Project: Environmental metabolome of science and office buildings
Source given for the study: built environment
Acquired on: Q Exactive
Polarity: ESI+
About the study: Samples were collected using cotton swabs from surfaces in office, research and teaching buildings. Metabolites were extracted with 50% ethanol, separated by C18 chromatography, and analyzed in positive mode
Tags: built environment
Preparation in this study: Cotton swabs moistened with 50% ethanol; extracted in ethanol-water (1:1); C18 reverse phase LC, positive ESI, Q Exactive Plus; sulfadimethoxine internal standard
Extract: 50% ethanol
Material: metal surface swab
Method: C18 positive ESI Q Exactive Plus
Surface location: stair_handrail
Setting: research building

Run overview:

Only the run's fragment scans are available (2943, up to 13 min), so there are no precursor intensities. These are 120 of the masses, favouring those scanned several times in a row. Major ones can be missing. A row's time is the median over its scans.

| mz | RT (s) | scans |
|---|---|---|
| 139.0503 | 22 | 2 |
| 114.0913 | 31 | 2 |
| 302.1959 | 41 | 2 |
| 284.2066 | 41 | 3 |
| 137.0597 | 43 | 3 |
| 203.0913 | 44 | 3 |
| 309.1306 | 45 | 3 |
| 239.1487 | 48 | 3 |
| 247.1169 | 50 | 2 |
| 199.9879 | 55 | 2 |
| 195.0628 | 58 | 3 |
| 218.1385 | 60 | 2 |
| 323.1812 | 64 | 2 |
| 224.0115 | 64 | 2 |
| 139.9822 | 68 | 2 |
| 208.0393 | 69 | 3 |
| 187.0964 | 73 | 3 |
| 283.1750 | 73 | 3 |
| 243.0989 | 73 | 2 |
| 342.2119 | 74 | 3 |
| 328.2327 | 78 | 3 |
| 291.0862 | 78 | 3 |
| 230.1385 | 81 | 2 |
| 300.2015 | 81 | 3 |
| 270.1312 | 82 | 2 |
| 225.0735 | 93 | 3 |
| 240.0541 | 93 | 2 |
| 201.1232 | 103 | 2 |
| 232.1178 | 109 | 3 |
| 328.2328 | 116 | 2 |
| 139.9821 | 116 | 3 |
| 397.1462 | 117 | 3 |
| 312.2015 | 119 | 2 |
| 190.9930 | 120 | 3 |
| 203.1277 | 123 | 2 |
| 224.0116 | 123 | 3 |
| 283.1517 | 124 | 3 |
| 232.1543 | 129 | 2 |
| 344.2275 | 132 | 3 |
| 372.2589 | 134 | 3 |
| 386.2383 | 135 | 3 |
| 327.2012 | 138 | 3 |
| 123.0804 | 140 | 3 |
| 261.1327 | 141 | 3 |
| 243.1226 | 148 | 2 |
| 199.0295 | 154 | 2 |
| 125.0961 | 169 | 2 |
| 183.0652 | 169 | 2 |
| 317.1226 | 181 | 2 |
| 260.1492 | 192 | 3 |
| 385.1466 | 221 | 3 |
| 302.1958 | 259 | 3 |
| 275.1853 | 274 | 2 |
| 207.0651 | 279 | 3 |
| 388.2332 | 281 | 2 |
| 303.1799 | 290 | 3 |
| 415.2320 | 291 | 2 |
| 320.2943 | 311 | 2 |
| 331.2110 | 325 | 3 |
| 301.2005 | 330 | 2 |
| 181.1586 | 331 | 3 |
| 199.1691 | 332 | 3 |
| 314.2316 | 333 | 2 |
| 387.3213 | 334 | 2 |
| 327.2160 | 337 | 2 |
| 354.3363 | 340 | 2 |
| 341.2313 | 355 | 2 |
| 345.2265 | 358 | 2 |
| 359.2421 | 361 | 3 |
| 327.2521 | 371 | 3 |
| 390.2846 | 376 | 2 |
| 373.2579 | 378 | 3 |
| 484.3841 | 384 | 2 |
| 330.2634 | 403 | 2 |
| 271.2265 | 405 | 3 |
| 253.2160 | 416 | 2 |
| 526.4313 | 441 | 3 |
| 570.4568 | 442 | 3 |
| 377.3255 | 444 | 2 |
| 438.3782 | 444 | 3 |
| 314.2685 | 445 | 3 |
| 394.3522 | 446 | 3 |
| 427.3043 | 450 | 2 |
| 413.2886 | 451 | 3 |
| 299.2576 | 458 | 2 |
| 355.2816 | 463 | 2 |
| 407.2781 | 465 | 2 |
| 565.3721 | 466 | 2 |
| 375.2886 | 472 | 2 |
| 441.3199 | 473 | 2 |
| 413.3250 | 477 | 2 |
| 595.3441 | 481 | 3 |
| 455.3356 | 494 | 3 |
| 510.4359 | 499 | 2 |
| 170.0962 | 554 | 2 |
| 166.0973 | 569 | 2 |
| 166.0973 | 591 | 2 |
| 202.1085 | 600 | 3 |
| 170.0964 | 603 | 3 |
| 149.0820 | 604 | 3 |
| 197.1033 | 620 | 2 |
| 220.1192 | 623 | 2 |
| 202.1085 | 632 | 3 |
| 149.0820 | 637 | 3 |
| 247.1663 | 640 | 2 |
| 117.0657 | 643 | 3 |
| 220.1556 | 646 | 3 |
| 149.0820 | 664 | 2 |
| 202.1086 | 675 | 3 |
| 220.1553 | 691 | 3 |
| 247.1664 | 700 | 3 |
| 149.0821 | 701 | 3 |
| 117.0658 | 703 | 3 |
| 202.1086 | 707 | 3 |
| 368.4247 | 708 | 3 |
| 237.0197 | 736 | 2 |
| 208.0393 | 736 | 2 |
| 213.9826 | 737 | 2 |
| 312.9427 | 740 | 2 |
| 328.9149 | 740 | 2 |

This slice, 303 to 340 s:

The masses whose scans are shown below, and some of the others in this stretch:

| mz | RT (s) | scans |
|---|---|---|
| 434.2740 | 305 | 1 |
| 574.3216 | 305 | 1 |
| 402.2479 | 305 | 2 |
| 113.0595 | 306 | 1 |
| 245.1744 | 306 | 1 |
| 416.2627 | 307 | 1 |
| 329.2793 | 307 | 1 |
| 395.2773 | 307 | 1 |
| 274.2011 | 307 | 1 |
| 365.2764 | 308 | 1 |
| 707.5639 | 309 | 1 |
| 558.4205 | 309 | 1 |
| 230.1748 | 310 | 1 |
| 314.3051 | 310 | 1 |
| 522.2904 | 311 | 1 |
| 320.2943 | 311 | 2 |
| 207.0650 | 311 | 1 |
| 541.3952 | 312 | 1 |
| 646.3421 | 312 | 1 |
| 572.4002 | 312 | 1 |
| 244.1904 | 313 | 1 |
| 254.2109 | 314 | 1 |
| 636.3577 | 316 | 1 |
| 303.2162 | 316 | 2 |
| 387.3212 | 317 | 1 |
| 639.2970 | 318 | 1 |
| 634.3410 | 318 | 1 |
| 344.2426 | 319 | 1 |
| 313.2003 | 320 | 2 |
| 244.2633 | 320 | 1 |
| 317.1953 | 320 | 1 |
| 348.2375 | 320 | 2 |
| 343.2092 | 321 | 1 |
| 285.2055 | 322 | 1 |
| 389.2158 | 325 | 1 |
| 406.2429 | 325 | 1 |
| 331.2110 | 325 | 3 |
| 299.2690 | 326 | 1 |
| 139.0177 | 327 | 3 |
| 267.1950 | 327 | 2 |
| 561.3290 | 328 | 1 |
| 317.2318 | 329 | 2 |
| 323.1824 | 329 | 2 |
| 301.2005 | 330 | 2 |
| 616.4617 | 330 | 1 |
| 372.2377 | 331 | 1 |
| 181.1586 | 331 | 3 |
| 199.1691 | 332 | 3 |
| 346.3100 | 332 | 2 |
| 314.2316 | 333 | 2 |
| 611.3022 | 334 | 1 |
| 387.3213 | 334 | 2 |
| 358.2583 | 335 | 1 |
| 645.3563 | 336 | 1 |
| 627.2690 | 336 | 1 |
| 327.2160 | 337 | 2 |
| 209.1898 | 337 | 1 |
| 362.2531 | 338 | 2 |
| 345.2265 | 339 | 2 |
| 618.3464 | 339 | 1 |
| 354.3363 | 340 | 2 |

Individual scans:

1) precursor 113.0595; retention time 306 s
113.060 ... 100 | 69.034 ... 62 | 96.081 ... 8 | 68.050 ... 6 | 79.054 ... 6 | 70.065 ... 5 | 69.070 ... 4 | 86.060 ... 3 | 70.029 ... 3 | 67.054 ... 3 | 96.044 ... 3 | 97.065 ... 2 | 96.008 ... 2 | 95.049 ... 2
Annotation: Ion formula C6H9O2+; adduct and structure open.
Peak formulas, by exact mass:
  67.054 C5H7+ (CH2O2 lost)
  69.034 C4H5O+ (C2H4O lost)
  69.070 C5H9+ (CO2 lost)
  113.060 C6H9O2+ (precursor)
Ranked candidates for C6H10O3 [M+H-H2O]+:
  (Hydroxyethyl)methacrylate, C=C(C)C(=O)OCCO (0.39)
  other (0.61)

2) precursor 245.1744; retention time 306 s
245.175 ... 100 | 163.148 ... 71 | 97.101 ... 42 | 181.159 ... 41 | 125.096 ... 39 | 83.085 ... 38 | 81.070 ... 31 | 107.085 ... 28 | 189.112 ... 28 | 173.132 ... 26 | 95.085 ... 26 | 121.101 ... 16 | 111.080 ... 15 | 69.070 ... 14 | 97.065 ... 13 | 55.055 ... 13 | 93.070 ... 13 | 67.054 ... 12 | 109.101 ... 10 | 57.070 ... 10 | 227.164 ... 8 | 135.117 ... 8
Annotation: Brassylic acid, C13H24O4, [M+H]+, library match (level 2). SMILES O=C(O)CCCCCCCCCCCC(=O)O Chain isomers are possible.
Peak formulas, by exact mass:
  55.055 C4H7+ (C9H18O4 lost)
  57.070 C4H9+ (C9H16O4 lost)
  67.054 C5H7+ (C8H18O4 lost)
  69.070 C5H9+ (C8H16O4 lost)
  81.070 C6H9+ (C7H16O4 lost)
  83.085 C6H11+ (C7H14O4 lost)
  93.070 C7H9+
  95.085 C7H11+ (C6H14O4 lost)
  97.065 C6H9O+ (C7H16O3 lost)
  97.101 C7H13+ (C6H12O4 lost)
  107.085 C8H11+
  109.101 C8H13+ (C5H12O4 lost)
  111.080 C7H11O+ (C6H14O3 lost)
  121.101 C9H13+
  125.096 C8H13O+ (C5H12O3 lost)
  135.117 C10H15+
  163.148 C12H19+
  173.132 C13H17+
  181.159 C12H21O+ (CH2O2 + H2O lost)
  227.164 C13H23O3+ (H2O lost)
  245.175 C13H25O4+ (precursor)

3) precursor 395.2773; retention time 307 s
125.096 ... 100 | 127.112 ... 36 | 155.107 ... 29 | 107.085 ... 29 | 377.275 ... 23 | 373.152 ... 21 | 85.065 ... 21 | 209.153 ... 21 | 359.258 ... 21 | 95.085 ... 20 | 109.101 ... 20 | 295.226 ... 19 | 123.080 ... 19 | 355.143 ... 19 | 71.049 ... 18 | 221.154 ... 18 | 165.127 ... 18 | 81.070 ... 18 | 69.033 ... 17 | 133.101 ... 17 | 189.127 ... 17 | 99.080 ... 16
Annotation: Ion formula C23H39O5+; adduct and structure open.
Peak formulas, by exact mass:
  69.033 C4H5O+
  71.049 C4H7O+
  81.070 C6H9+
  85.065 C5H9O+
  95.085 C7H11+
  99.080 C6H11O+
  107.085 C8H11+
  109.101 C8H13+
  123.080 C8H11O+
  125.096 C8H13O+
  127.112 C8H15O+
  133.101 C10H13+
  155.107 C9H15O2+
  165.127 C11H17O+
  189.127 C13H17O+
  209.153 C13H21O2+ (C10H18O3 lost)
  221.154 C14H21O2+ (C9H18O3 lost)
  295.226 C18H31O3+ (C5H8O2 lost)
  359.258 C23H35O3+ (2 H2O lost)

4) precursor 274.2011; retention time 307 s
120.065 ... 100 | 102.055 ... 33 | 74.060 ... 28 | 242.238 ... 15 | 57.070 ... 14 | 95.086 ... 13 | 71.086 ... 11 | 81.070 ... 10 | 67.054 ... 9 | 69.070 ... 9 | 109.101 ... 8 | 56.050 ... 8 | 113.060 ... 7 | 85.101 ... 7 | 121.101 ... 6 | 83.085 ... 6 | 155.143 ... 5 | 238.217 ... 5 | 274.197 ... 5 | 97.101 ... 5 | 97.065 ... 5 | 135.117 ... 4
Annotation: Ion C14H28NO4+, likely [M+H]+ of C14H27NO4; structure open.
Peak formulas, by exact mass:
  56.050 C3H6N+
  57.070 C4H9+
  67.054 C5H7+
  69.070 C5H9+
  71.086 C5H11+
  74.060 C3H8NO+
  81.070 C6H9+ (C8H19NO4 lost)
  83.085 C6H11+ (C8H17NO4 lost)
  85.101 C6H13+ (C8H15NO4 lost)
  95.086 C7H11+ (C7H17NO4 lost)
  97.065 C6H9O+ (C8H19NO3 lost)
  97.101 C7H13+ (C7H15NO4 lost)
  102.055 C4H8NO2+ (C10H20O2 lost)
  109.101 C8H13+ (C6H15NO4 lost)
  113.060 C6H9O2+ (C8H19NO2 lost)
  120.065 C4H10NO3+ (C10H18O lost)
  121.101 C9H13+
  135.117 C10H15+
  155.143 C10H19O+ (C4H9NO3 lost)

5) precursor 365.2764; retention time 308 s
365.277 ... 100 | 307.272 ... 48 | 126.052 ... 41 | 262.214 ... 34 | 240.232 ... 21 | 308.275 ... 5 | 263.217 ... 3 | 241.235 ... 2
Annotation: [M+Na]+ of C19H38N2O3: Lauramidopropyl betaine, CCCCCCCCCCCC(=O)NCCC[N+](C)(C)CC(=O)[O-], or an isomer much like it. Likely class: Carboxylic acids and derivatives.
Peak formulas, by exact mass:
  126.052 C4H9NNaO2+
  240.232 C15H30NO+ (C4H8NNaO2 lost)
  262.214 C15H29NNaO+ (C4H9NO2 lost)
  307.272 C17H36N2NaO+ (C2H2O2 lost)
  365.277 C19H38N2NaO3+ (precursor)

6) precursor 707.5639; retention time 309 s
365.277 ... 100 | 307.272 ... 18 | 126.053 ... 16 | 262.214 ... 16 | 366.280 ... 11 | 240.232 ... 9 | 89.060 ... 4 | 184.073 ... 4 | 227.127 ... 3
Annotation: Elutes with scan 5, and together they fit one molecule, C19H38N2O3, as [M+Na]+ there and [2M+Na]+ here. That would make the ion C38H76N4NaO6+.
Peak formulas, by exact mass:
  126.053 C4H9NNaO2+
  240.232 C15H30NO+
  262.214 C15H29NNaO+
  307.272 C17H36N2NaO+
  365.277 C19H38N2NaO3+

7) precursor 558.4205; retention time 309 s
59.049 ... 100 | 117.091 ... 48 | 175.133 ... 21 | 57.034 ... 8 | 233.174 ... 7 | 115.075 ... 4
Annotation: Best structure, with high confidence: PPG (9), CC(O)COC(C)COC(C)COC(C)COC(C)COC(C)COC(C)COC(C)COC(C)CO (C27H56O10, [M+NH4]+). Likely class: Organooxygen compounds.
Peak formulas, by exact mass:
  57.034 C3H5O+
  59.049 C3H7O+
  115.075 C6H11O2+
  117.091 C6H13O2+
  175.133 C9H19O3+
  233.174 C12H25O4+
Ranked candidates for C27H56O10 [M+NH4]+:
  PPG (9), CC(O)COC(C)COC(C)COC(C)COC(C)COC(C)COC(C)COC(C)COC(C)CO (0.97)
  other (0.03)

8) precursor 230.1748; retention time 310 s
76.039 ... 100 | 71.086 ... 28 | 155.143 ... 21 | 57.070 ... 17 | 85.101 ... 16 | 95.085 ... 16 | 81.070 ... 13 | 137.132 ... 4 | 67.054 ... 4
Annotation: [M+H]+, C12H23NO3, CCCCCCCCCC(=O)NCC(=O)O, Gly-C10:0 [level 2] No standard was run, so an isomer is possible. (Organic acids and derivatives / Carboxylic acids and derivatives).
Peak formulas, by exact mass:
  57.070 C4H9+ (piece *CCCC)
  67.054 C5H7+ (C7H17NO3 lost)
  71.086 C5H11+ (piece *CCCCC)
  76.039 C2H6NO2+ (C10H18O lost)
  81.070 C6H9+ (C6H15NO3 lost)
  85.101 C6H13+ (piece *CCCCCC)
  95.085 C7H11+ (C5H13NO3 lost)
  137.132 C10H17+ (C2H7NO3 lost)
  155.143 C10H19O+ (piece *C(=O)CCCCCCCCC)

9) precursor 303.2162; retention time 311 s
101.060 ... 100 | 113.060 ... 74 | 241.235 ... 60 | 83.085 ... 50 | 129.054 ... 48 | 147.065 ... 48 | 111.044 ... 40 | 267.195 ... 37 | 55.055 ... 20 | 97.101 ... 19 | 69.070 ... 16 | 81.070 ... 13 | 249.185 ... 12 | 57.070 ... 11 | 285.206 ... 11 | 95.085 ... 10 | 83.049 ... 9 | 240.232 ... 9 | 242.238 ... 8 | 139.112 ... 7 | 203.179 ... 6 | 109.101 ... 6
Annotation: Ion C16H31O5+, likely [M+H]+ of C16H30O5; structure open.
Peak formulas, by exact mass:
  55.055 C4H7+
  57.070 C4H9+
  69.070 C5H9+
  81.070 C6H9+
  83.049 C5H7O+
  83.085 C6H11+
  95.085 C7H11+
  97.101 C7H13+
  101.060 C5H9O2+
  109.101 C8H13+ (C8H18O5 lost)
  111.044 C6H7O2+
  113.060 C6H9O2+ (C10H22O3 lost)
  129.054 C6H9O3+ (C10H22O2 lost)
  139.112 C9H15O+ (C7H16O4 lost)
  147.065 C6H11O4+ (C10H20O lost)
  203.179 C15H23+
  249.185 C16H25O2+ (3 H2O lost)
  267.195 C16H27O3+ (2 H2O lost)
  285.206 C16H29O4+ (H2O lost)

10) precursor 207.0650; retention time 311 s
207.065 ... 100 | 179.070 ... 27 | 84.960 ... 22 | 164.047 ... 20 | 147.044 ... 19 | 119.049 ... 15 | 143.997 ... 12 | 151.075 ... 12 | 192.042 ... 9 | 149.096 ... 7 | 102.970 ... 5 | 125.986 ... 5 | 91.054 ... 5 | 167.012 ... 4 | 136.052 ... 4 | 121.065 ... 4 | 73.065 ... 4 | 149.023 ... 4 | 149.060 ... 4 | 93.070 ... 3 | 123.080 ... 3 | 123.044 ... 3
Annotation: Ion C11H11O4+, likely [M+H]+ of C11H10O4; structure open.
Peak formulas, by exact mass:
  91.054 C7H7+ (C4H4O4 lost)
  93.070 C7H9+ (C4H2O4 lost)
  119.049 C8H7O+ (C3H4O3 lost)
  121.065 C8H9O+ (C3H2O3 lost)
  123.044 C7H7O2+ (C4H4O2 lost)
  123.080 C8H11O+ (C3O3 lost)
  136.052 C8H8O2+•
  147.044 C9H7O2+ (C2H4O2 lost)
  149.023 C8H5O3+ (C3H6O lost)
  149.060 C9H9O2+ (C2H2O2 lost)
  151.075 C9H11O2+ (C2O2 lost)
  164.047 C9H8O3+•
  179.070 C10H11O3+ (CO lost)
  192.042 C10H8O4+•
  207.065 C11H11O4+ (precursor)

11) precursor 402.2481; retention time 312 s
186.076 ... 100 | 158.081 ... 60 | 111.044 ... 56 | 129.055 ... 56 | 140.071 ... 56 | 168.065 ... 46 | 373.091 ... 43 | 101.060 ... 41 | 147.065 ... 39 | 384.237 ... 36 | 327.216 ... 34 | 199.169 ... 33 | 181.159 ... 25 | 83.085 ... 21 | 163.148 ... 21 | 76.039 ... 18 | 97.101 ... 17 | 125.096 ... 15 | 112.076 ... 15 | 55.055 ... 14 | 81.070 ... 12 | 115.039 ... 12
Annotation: Ion C20H36NO7+, likely [M+H]+ of C20H35NO7; structure open. Likely class: Carboxylic acids and derivatives.
Peak formulas, by exact mass:
  55.055 C4H7+
  76.039 C2H6NO2+
  81.070 C6H9+
  83.085 C6H11+
  97.101 C7H13+
  101.060 C5H9O2+
  111.044 C6H7O2+
  112.076 C6H10NO+
  115.039 C5H7O3+
  125.096 C8H13O+
  129.055 C6H9O3+
  140.071 C7H10NO2+
  147.065 C6H11O4+
  158.081 C7H12NO3+
  163.148 C12H19+
  168.065 C8H10NO3+
  181.159 C12H21O+
  186.076 C8H12NO4+
  199.169 C12H23O2+
  327.216 C18H31O5+ (C2H5NO2 lost)
  384.237 C20H34NO6+ (H2O lost)

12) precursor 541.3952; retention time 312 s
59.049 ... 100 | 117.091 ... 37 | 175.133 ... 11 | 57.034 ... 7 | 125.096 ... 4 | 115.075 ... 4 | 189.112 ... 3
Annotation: Elutes with scan 7, and the two masses fit one molecule, C27H56O10, as [M+NH4]+ there and [M+H]+ here. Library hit: PPG (9); C27H56O10; [M+H]+; CC(COC(C)COC(C)COC(C)COC(C)CO)OCC(C)OCC(C)OCC(C)OCC(C)O. Belongs to Organooxygen compounds.
Peak formulas, by exact mass:
  57.034 C3H5O+
  59.049 C3H7O+
  115.075 C6H11O2+
  117.091 C6H13O2+
  175.133 C9H19O3+

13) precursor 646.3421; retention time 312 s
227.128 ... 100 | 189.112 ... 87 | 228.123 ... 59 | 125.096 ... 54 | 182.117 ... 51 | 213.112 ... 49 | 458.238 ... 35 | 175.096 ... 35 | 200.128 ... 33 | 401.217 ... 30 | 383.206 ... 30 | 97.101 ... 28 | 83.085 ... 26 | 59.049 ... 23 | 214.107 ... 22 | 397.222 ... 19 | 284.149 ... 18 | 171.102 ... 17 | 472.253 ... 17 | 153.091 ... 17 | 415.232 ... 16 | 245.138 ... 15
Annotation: Tentative formulas, best first: C31H52NO13+, score 0.86. Assuming C31H52NO13+: fragment formulas: 472.253 C23H38NO9+, 458.238 C22H36NO9+, 415.232 C21H35O8+, 401.217 C20H33O8+, 397.222 C21H33O7+, 383.206 C20H31O7+, 284.149 C14H22NO5+, 245.138 C12H21O5+, 228.123 C11H18NO4+, 227.128 C12H19O4+, 214.107 C10H16NO4+, 213.112 C11H17O4+, 200.128 C10H18NO3+, 189.112 C9H17O4+, 182.117 C10H16NO2+, 175.096 C8H15O4+, 171.102 C9H15O3+, 153.091 C9H13O2+, 125.096 C8H13O+, 97.101 C7H13+, 83.085 C6H11+, 59.049 C3H7O+. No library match.

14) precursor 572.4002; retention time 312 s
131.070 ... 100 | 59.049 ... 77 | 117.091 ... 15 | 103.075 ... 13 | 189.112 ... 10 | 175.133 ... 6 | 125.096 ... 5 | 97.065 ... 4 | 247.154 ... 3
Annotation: Ion C27H58NO11+, likely [M+NH4]+ of C27H54O11; structure open.
Peak formulas, by exact mass:
  59.049 C3H7O+
  103.075 C5H11O2+
  117.091 C6H13O2+
  125.096 C8H13O+
  131.070 C6H11O3+
  175.133 C9H19O3+
  189.112 C9H17O4+
Ranked candidates for C27H54O11 [M+NH4]+:
  CC(O)COC(C)COC(C)COC(C)COC(C)COC(C)COC(C)COC(C)COC(C)C(=O)O (in silico) (0.10)
  CC(O)COC(C)COC(C)COC(C)C(=O)OC(C)COC(C)COC(C)COC(C)COC(C)CO (0.08)
  CC(O)COC(C)COC(C)COC(C)COC(C)COC(C)COC(C)COC(C)COCCC(=O)O (0.07)
  other (0.75)

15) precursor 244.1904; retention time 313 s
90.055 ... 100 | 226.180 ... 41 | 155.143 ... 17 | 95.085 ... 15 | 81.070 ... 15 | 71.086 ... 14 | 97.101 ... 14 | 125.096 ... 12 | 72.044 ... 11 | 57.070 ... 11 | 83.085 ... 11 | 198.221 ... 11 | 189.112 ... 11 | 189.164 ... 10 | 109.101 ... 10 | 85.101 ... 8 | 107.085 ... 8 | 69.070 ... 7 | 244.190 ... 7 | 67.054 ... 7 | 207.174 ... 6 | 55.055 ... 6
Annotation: Level 3: related to the [M+H]+ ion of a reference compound, CCCCCCCCCCCCCC(=O)NCCC(=O)O, with -C4H8 (-56.0626 Da). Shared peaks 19, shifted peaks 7. So [M+H]+ of C13H25NO3. The link is tentative.
Peak formulas, by exact mass:
  55.055 C4H7+ (C9H19NO3 lost)
  57.070 C4H9+ (C9H17NO3 lost)
  67.054 C5H7+ (C8H19NO3 lost)
  69.070 C5H9+ (C8H17NO3 lost)
  71.086 C5H11+ (C8H15NO3 lost)
  72.044 C3H6NO+ (C10H20O2 lost)
  81.070 C6H9+ (C7H17NO3 lost)
  83.085 C6H11+ (C7H15NO3 lost)
  85.101 C6H13+ (C7H13NO3 lost)
  90.055 C3H8NO2+ (C10H18O lost)
  95.085 C7H11+ (C6H15NO3 lost)
  97.101 C7H13+ (C6H13NO3 lost)
  107.085 C8H11+
  109.101 C8H13+ (C5H13NO3 lost)
  125.096 C8H13O+ (C5H13NO2 lost)
  155.143 C10H19O+ (C3H7NO2 lost)
  226.180 C13H24NO2+ (H2O lost)
  244.190 C13H26NO3+ (precursor)

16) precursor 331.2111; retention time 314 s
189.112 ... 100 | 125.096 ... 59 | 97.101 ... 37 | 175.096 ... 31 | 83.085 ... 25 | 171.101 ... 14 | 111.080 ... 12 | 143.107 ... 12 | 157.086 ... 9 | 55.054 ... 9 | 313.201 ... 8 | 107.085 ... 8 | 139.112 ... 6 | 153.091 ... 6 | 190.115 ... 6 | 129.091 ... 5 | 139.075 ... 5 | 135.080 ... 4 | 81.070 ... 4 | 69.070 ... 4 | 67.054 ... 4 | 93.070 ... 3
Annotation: Ion C17H31O6+, likely [M+H]+ of C17H30O6; structure open.
Peak formulas, by exact mass:
  55.054 C4H7+
  69.070 C5H9+
  81.070 C6H9+
  83.085 C6H11+
  97.101 C7H13+
  107.085 C8H11+
  111.080 C7H11O+
  125.096 C8H13O+
  129.091 C7H13O2+
  135.080 C9H11O+
  139.075 C8H11O2+ (C9H20O4 lost)
  139.112 C9H15O+ (C8H16O5 lost)
  143.107 C8H15O2+ (C9H16O4 lost)
  153.091 C9H13O2+ (C8H18O4 lost)
  157.086 C8H13O3+ (C9H18O3 lost)
  171.101 C9H15O3+ (C8H16O3 lost)
  175.096 C8H15O4+ (C9H16O2 lost)
  189.112 C9H17O4+ (C8H14O2 lost)
  313.201 C17H29O5+ (H2O lost)
Ranked candidates for C17H30O6 [M+H]+:
  O=C(O)CCCCCCCOC(=O)CCCCCCCC(=O)O (in silico) (0.10)
  other (0.90)

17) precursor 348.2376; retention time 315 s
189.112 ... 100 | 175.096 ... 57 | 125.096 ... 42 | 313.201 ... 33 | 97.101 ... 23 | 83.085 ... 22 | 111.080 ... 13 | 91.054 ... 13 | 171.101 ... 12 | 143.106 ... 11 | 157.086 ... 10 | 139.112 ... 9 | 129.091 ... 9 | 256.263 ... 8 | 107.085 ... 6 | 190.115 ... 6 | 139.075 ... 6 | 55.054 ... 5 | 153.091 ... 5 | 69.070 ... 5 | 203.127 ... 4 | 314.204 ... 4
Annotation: Appears at about the same time as scan 16, and the two masses fit one molecule, C17H30O6, as [M+H]+ there and [M+NH4]+ here. So this ion is probably C17H34NO6+.
Peak formulas, by exact mass:
  55.054 C4H7+
  69.070 C5H9+
  83.085 C6H11+
  91.054 C7H7+
  97.101 C7H13+
  107.085 C8H11+
  111.080 C7H11O+
  125.096 C8H13O+
  129.091 C7H13O2+
  139.075 C8H11O2+
  139.112 C9H15O+
  143.106 C8H15O2+
  153.091 C9H13O2+
  157.086 C8H13O3+ (C9H21NO3 lost)
  171.101 C9H15O3+ (C8H19NO3 lost)
  175.096 C8H15O4+ (C9H19NO2 lost)
  189.112 C9H17O4+ (C8H17NO2 lost)
  203.127 C10H19O4+ (C7H15NO2 lost)
  313.201 C17H29O5+ (H2O + NH3 lost)

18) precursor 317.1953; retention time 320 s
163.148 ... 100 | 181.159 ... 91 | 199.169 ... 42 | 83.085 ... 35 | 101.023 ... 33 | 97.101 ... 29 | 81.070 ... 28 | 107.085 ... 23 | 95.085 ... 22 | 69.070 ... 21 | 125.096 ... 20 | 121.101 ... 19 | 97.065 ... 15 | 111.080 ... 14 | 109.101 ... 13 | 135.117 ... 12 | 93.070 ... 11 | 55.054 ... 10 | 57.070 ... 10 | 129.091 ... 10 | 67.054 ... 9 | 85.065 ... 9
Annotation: Ion C16H29O6+, likely [M+H]+ of C16H28O6; structure open. Likely class: Fatty Acyls.
Peak formulas, by exact mass:
  55.054 C4H7+
  57.070 C4H9+
  67.054 C5H7+
  69.070 C5H9+
  81.070 C6H9+
  83.085 C6H11+
  85.065 C5H9O+
  93.070 C7H9+
  95.085 C7H11+
  97.065 C6H9O+
  97.101 C7H13+
  101.023 C4H5O3+
  107.085 C8H11+
  109.101 C8H13+
  111.080 C7H11O+
  121.101 C9H13+ (C7H16O6 lost)
  125.096 C8H13O+ (C8H16O5 lost)
  129.091 C7H13O2+ (C9H16O4 lost)
  135.117 C10H15+ (C6H14O6 lost)
  163.148 C12H19+ (C4H10O6 lost)
  181.159 C12H21O+ (C4H8O5 lost)
  199.169 C12H23O2+ (C4H6O4 lost)
Ranked candidates for C16H28O6 [M+H]+:
  12-(3-carboxypropanoyloxy)dodecanoic acid, O=C(O)CCCCCCCCCCCOC(=O)CCC(=O)O (0.20)
  other (0.80)

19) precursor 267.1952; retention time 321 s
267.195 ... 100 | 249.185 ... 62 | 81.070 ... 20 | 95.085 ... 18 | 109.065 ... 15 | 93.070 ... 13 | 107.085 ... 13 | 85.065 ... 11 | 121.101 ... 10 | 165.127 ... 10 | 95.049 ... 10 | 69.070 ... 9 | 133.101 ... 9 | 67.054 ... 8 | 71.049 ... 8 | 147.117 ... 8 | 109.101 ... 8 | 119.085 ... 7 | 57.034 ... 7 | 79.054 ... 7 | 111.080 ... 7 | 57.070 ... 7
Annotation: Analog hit: FA 18:2;O3 | [M+H-2H2O]+ | delta -26.0157 | -C2H2. 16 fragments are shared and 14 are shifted. Ion formula C16H27O3+. The link is tentative.
Peak formulas, by exact mass:
  57.070 C4H9+
  67.054 C5H7+
  69.070 C5H9+ (C11H18O3 lost)
  71.049 C4H7O+ (C12H20O2 lost)
  79.054 C6H7+ (C10H20O3 lost)
  81.070 C6H9+ (C10H18O3 lost)
  93.070 C7H9+ (C9H18O3 lost)
  95.049 C6H7O+ (C10H20O2 lost)
  95.085 C7H11+ (C9H16O3 lost)
  107.085 C8H11+ (C8H16O3 lost)
  109.065 C7H9O+ (C9H18O2 lost)
  109.101 C8H13+ (C8H14O3 lost)
  111.080 C7H11O+ (C9H16O2 lost)
  119.085 C9H11+ (C7H16O3 lost)
  121.101 C9H13+ (C7H14O3 lost)
  133.101 C10H13+ (C6H14O3 lost)
  147.117 C11H15+ (C5H12O3 lost)
  249.185 C16H25O2+ (H2O lost)
  267.195 C16H27O3+ (precursor)

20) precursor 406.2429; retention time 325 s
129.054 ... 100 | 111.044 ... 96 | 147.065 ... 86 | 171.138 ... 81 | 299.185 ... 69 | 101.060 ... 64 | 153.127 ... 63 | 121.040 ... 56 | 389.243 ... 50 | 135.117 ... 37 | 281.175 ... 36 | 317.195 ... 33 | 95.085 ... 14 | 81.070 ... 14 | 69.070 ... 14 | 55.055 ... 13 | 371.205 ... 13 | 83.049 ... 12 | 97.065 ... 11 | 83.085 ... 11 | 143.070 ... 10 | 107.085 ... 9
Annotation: Ion C19H36NO8+, likely [M+NH4]+ of C19H32O8; structure open.
Peak formulas, by exact mass:
  55.055 C4H7+
  69.070 C5H9+
  81.070 C6H9+
  83.049 C5H7O+
  83.085 C6H11+
  95.085 C7H11+
  97.065 C6H9O+
  101.060 C5H9O2+
  107.085 C8H11+
  111.044 C6H7O2+
  129.054 C6H9O3+
  135.117 C10H15+
  143.070 C7H11O3+
  147.065 C6H11O4+
  153.127 C10H17O+
  171.138 C10H19O2+
  281.175 C16H25O4+
  299.185 C16H27O5+ (C3H9NO3 lost)
  317.195 C16H29O6+ (C3H7NO2 lost)
  371.205 C19H31O7+ (H2O + NH3 lost)

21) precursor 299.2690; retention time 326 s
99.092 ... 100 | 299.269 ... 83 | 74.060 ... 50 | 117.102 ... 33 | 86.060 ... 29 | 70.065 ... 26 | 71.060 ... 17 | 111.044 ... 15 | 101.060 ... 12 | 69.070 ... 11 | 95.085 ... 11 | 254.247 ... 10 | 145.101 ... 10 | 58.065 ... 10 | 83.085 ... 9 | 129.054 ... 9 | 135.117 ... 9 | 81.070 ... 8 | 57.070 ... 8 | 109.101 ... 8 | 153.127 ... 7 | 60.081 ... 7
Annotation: Tentative composition C17H35N2O2+.
Peak formulas, by exact mass:
  57.070 C4H9+
  58.065 C3H8N+
  60.081 C3H10N+
  69.070 C5H9+
  70.065 C4H8N+
  71.060 C3H7N2+
  74.060 C3H8NO+
  81.070 C6H9+
  83.085 C6H11+
  86.060 C4H8NO+
  95.085 C7H11+
  99.092 C5H11N2+
  101.060 C5H9O2+ (C12H26N2 lost)
  109.101 C8H13+ (C9H22N2O2 lost)
  111.044 C6H7O2+
  117.102 C5H13N2O+ (C12H22O lost)
  135.117 C10H15+
  145.101 C11H13+
  153.127 C10H17O+ (C7H18N2O lost)
  254.247 C16H32NO+ (CH3NO lost)
  299.269 C17H35N2O2+ (precursor)

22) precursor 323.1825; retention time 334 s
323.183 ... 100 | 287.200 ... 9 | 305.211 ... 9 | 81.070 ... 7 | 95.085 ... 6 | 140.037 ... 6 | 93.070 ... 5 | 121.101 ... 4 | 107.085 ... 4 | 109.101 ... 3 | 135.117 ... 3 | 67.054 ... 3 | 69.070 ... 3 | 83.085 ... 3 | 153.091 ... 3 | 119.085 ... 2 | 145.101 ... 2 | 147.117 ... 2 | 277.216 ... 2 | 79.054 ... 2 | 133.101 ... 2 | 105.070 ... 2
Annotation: Ion C16H28NaO5+, likely [M+Na]+ of C16H28O5; structure open.
Peak formulas, by exact mass:
  67.054 C5H7+
  69.070 C5H9+
  79.054 C6H7+
  81.070 C6H9+
  83.085 C6H11+
  93.070 C7H9+
  95.085 C7H11+
  105.070 C8H9+
  107.085 C8H11+
  109.101 C8H13+
  119.085 C9H11+
  121.101 C9H13+
  133.101 C10H13+
  135.117 C10H15+ (C6H13NaO5 lost)
  145.101 C11H13+
  147.117 C11H15+
  153.091 C9H13O2+ (C7H15NaO3 lost)
  323.183 C16H28NaO5+ (precursor)

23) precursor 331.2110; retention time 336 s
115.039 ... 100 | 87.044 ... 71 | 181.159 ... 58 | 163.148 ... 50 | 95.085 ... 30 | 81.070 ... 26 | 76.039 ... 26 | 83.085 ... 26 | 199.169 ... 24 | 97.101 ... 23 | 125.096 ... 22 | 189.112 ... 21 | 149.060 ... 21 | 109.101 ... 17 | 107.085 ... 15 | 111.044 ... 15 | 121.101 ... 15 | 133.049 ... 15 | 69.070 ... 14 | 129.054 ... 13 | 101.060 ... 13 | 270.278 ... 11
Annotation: Ion C17H31O6+, likely [M+H]+ of C17H30O6; structure open.
Peak formulas, by exact mass:
  69.070 C5H9+
  81.070 C6H9+
  83.085 C6H11+
  87.044 C4H7O2+
  95.085 C7H11+
  97.101 C7H13+
  101.060 C5H9O2+
  107.085 C8H11+
  109.101 C8H13+
  111.044 C6H7O2+
  115.039 C5H7O3+
  121.101 C9H13+
  125.096 C8H13O+
  129.054 C6H9O3+
  133.049 C5H9O4+ (C12H22O2 lost)
  149.060 C9H9O2+
  163.148 C12H19+ (C5H12O6 lost)
  181.159 C12H21O+ (C5H10O5 lost)
  189.112 C9H17O4+ (C8H14O2 lost)
  199.169 C12H23O2+ (C5H8O4 lost)

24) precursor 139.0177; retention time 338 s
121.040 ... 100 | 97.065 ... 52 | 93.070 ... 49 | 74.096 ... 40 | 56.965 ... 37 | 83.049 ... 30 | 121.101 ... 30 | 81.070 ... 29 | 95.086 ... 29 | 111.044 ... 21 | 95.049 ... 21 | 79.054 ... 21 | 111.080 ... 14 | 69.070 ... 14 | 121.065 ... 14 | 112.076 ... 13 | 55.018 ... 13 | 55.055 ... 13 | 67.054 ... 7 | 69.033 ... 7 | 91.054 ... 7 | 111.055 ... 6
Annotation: Low-mass fragments fit 55.055 C4H7+. No formula scored well. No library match.

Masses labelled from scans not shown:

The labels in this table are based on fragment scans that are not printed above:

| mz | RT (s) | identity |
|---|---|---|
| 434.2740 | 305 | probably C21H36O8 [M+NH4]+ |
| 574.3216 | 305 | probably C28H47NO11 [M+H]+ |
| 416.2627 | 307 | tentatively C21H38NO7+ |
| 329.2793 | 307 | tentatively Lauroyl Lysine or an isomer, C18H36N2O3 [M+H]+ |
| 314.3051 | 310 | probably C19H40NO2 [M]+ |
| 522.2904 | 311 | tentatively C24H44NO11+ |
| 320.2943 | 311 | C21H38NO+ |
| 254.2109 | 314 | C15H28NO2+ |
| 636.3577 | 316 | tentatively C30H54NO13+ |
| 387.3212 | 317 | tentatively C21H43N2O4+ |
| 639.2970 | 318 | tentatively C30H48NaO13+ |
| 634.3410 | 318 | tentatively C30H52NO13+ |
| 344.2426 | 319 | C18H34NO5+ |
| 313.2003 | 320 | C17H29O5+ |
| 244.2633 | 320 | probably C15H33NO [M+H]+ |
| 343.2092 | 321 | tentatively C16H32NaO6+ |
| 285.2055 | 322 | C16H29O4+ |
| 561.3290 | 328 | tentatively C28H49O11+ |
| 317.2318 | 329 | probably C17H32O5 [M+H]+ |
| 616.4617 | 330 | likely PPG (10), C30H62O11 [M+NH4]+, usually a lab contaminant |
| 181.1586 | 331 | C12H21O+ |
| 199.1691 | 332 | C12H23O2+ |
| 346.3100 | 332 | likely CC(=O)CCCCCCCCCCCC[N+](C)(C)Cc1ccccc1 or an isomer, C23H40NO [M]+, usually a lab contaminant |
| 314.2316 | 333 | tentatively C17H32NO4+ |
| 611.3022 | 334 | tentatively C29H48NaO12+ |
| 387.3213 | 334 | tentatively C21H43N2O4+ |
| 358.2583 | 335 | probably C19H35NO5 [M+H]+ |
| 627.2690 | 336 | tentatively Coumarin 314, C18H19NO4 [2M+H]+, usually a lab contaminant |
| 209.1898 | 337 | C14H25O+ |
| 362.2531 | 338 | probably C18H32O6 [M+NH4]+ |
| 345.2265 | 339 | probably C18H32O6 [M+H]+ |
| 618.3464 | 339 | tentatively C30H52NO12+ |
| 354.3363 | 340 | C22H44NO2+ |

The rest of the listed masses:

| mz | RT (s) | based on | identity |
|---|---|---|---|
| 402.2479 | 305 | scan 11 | probably C20H35NO7 [M+H]+ |
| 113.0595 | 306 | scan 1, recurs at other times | C6H9O2+ (perhaps background, or a peak's tail) |
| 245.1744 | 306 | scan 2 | putatively Brassylic acid or an isomer, C13H24O4 [M+H]+, usually a lab contaminant |
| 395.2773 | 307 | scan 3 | C23H39O5+ |
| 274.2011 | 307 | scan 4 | probably C14H27NO4 [M+H]+ |
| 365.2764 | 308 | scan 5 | Lauramidopropyl betaine or an isomer, C19H38N2O3 [M+Na]+, usually a lab contaminant |
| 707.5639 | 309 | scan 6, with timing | probably [2M+Na]+ of the molecule that gives 365.2764 (Lauramidopropyl betaine or an isomer), usually a lab contaminant |
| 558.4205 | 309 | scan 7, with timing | probably [M+NH4]+ of the molecule that gives 541.3952 (putatively PPG (9)), usually a lab contaminant |
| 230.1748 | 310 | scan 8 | putatively Gly-C10:0, C12H23NO3 [M+H]+ |
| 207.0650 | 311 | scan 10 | probably C11H10O4 [M+H]+ |
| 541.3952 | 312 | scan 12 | putatively PPG (9), C27H56O10 [M+H]+, usually a lab contaminant |
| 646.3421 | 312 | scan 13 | unlabelled |
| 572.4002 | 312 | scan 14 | probably C27H54O11 [M+NH4]+ |
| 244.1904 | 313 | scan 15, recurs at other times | probably C13H25NO3 [M+H]+ (perhaps background, or a peak's tail) |
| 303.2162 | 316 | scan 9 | probably C16H30O5 [M+H]+ |
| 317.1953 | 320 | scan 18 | probably C16H28O6 [M+H]+ |
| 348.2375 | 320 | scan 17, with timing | probably [M+NH4]+ of the molecule that gives 331.2110 (C17H30O6) |
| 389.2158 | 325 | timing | probably [M+H]+ of the molecule that gives 406.2429 (C19H32O8) |
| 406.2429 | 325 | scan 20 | probably C19H32O8 [M+NH4]+ |
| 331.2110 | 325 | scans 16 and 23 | probably C17H30O6 [M+H]+ |
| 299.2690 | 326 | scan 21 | tentatively C17H35N2O2+ |
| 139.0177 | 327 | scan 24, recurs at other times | unlabelled (perhaps background, or a peak's tail) |
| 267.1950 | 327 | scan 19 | C16H27O3+ |
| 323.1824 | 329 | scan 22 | probably C16H28O5 [M+Na]+ |
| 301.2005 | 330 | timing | probably [M+H]+ of the molecule that gives 323.1824 (C16H28O5) |
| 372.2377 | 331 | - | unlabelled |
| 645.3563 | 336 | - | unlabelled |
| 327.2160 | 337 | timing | probably [M+H-H2O]+ of the molecule that gives 345.2265 (C18H32O6) |

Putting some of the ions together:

- At 308 s, 2 masses probably come from one molecule, Lauramidopropyl betaine or an isomer (C19H38N2O3), usually a lab contaminant: 365.2764 [M+Na]+ and 707.5639 [2M+Na]+.
- At 312 s, 2 masses probably come from one molecule, putatively PPG (9) (C27H56O10), usually a lab contaminant: 541.3952 [M+H]+ and 558.4205 [M+NH4]+.
- At 325 s, 2 masses probably come from one molecule, C19H32O8: 406.2429 [M+NH4]+ and 389.2158 [M+H]+.
- At 325 s, 2 masses probably come from one molecule, C17H30O6: 331.2110 [M+H]+ and 348.2375 [M+NH4]+.
- At 329 s, 2 masses probably come from one molecule, C16H28O5: 323.1824 [M+Na]+ and 301.2005 [M+H]+.
- At 339 s, 2 masses probably come from one molecule, C18H32O6: 345.2265 [M+H]+ and 327.2160 [M+H-H2O]+.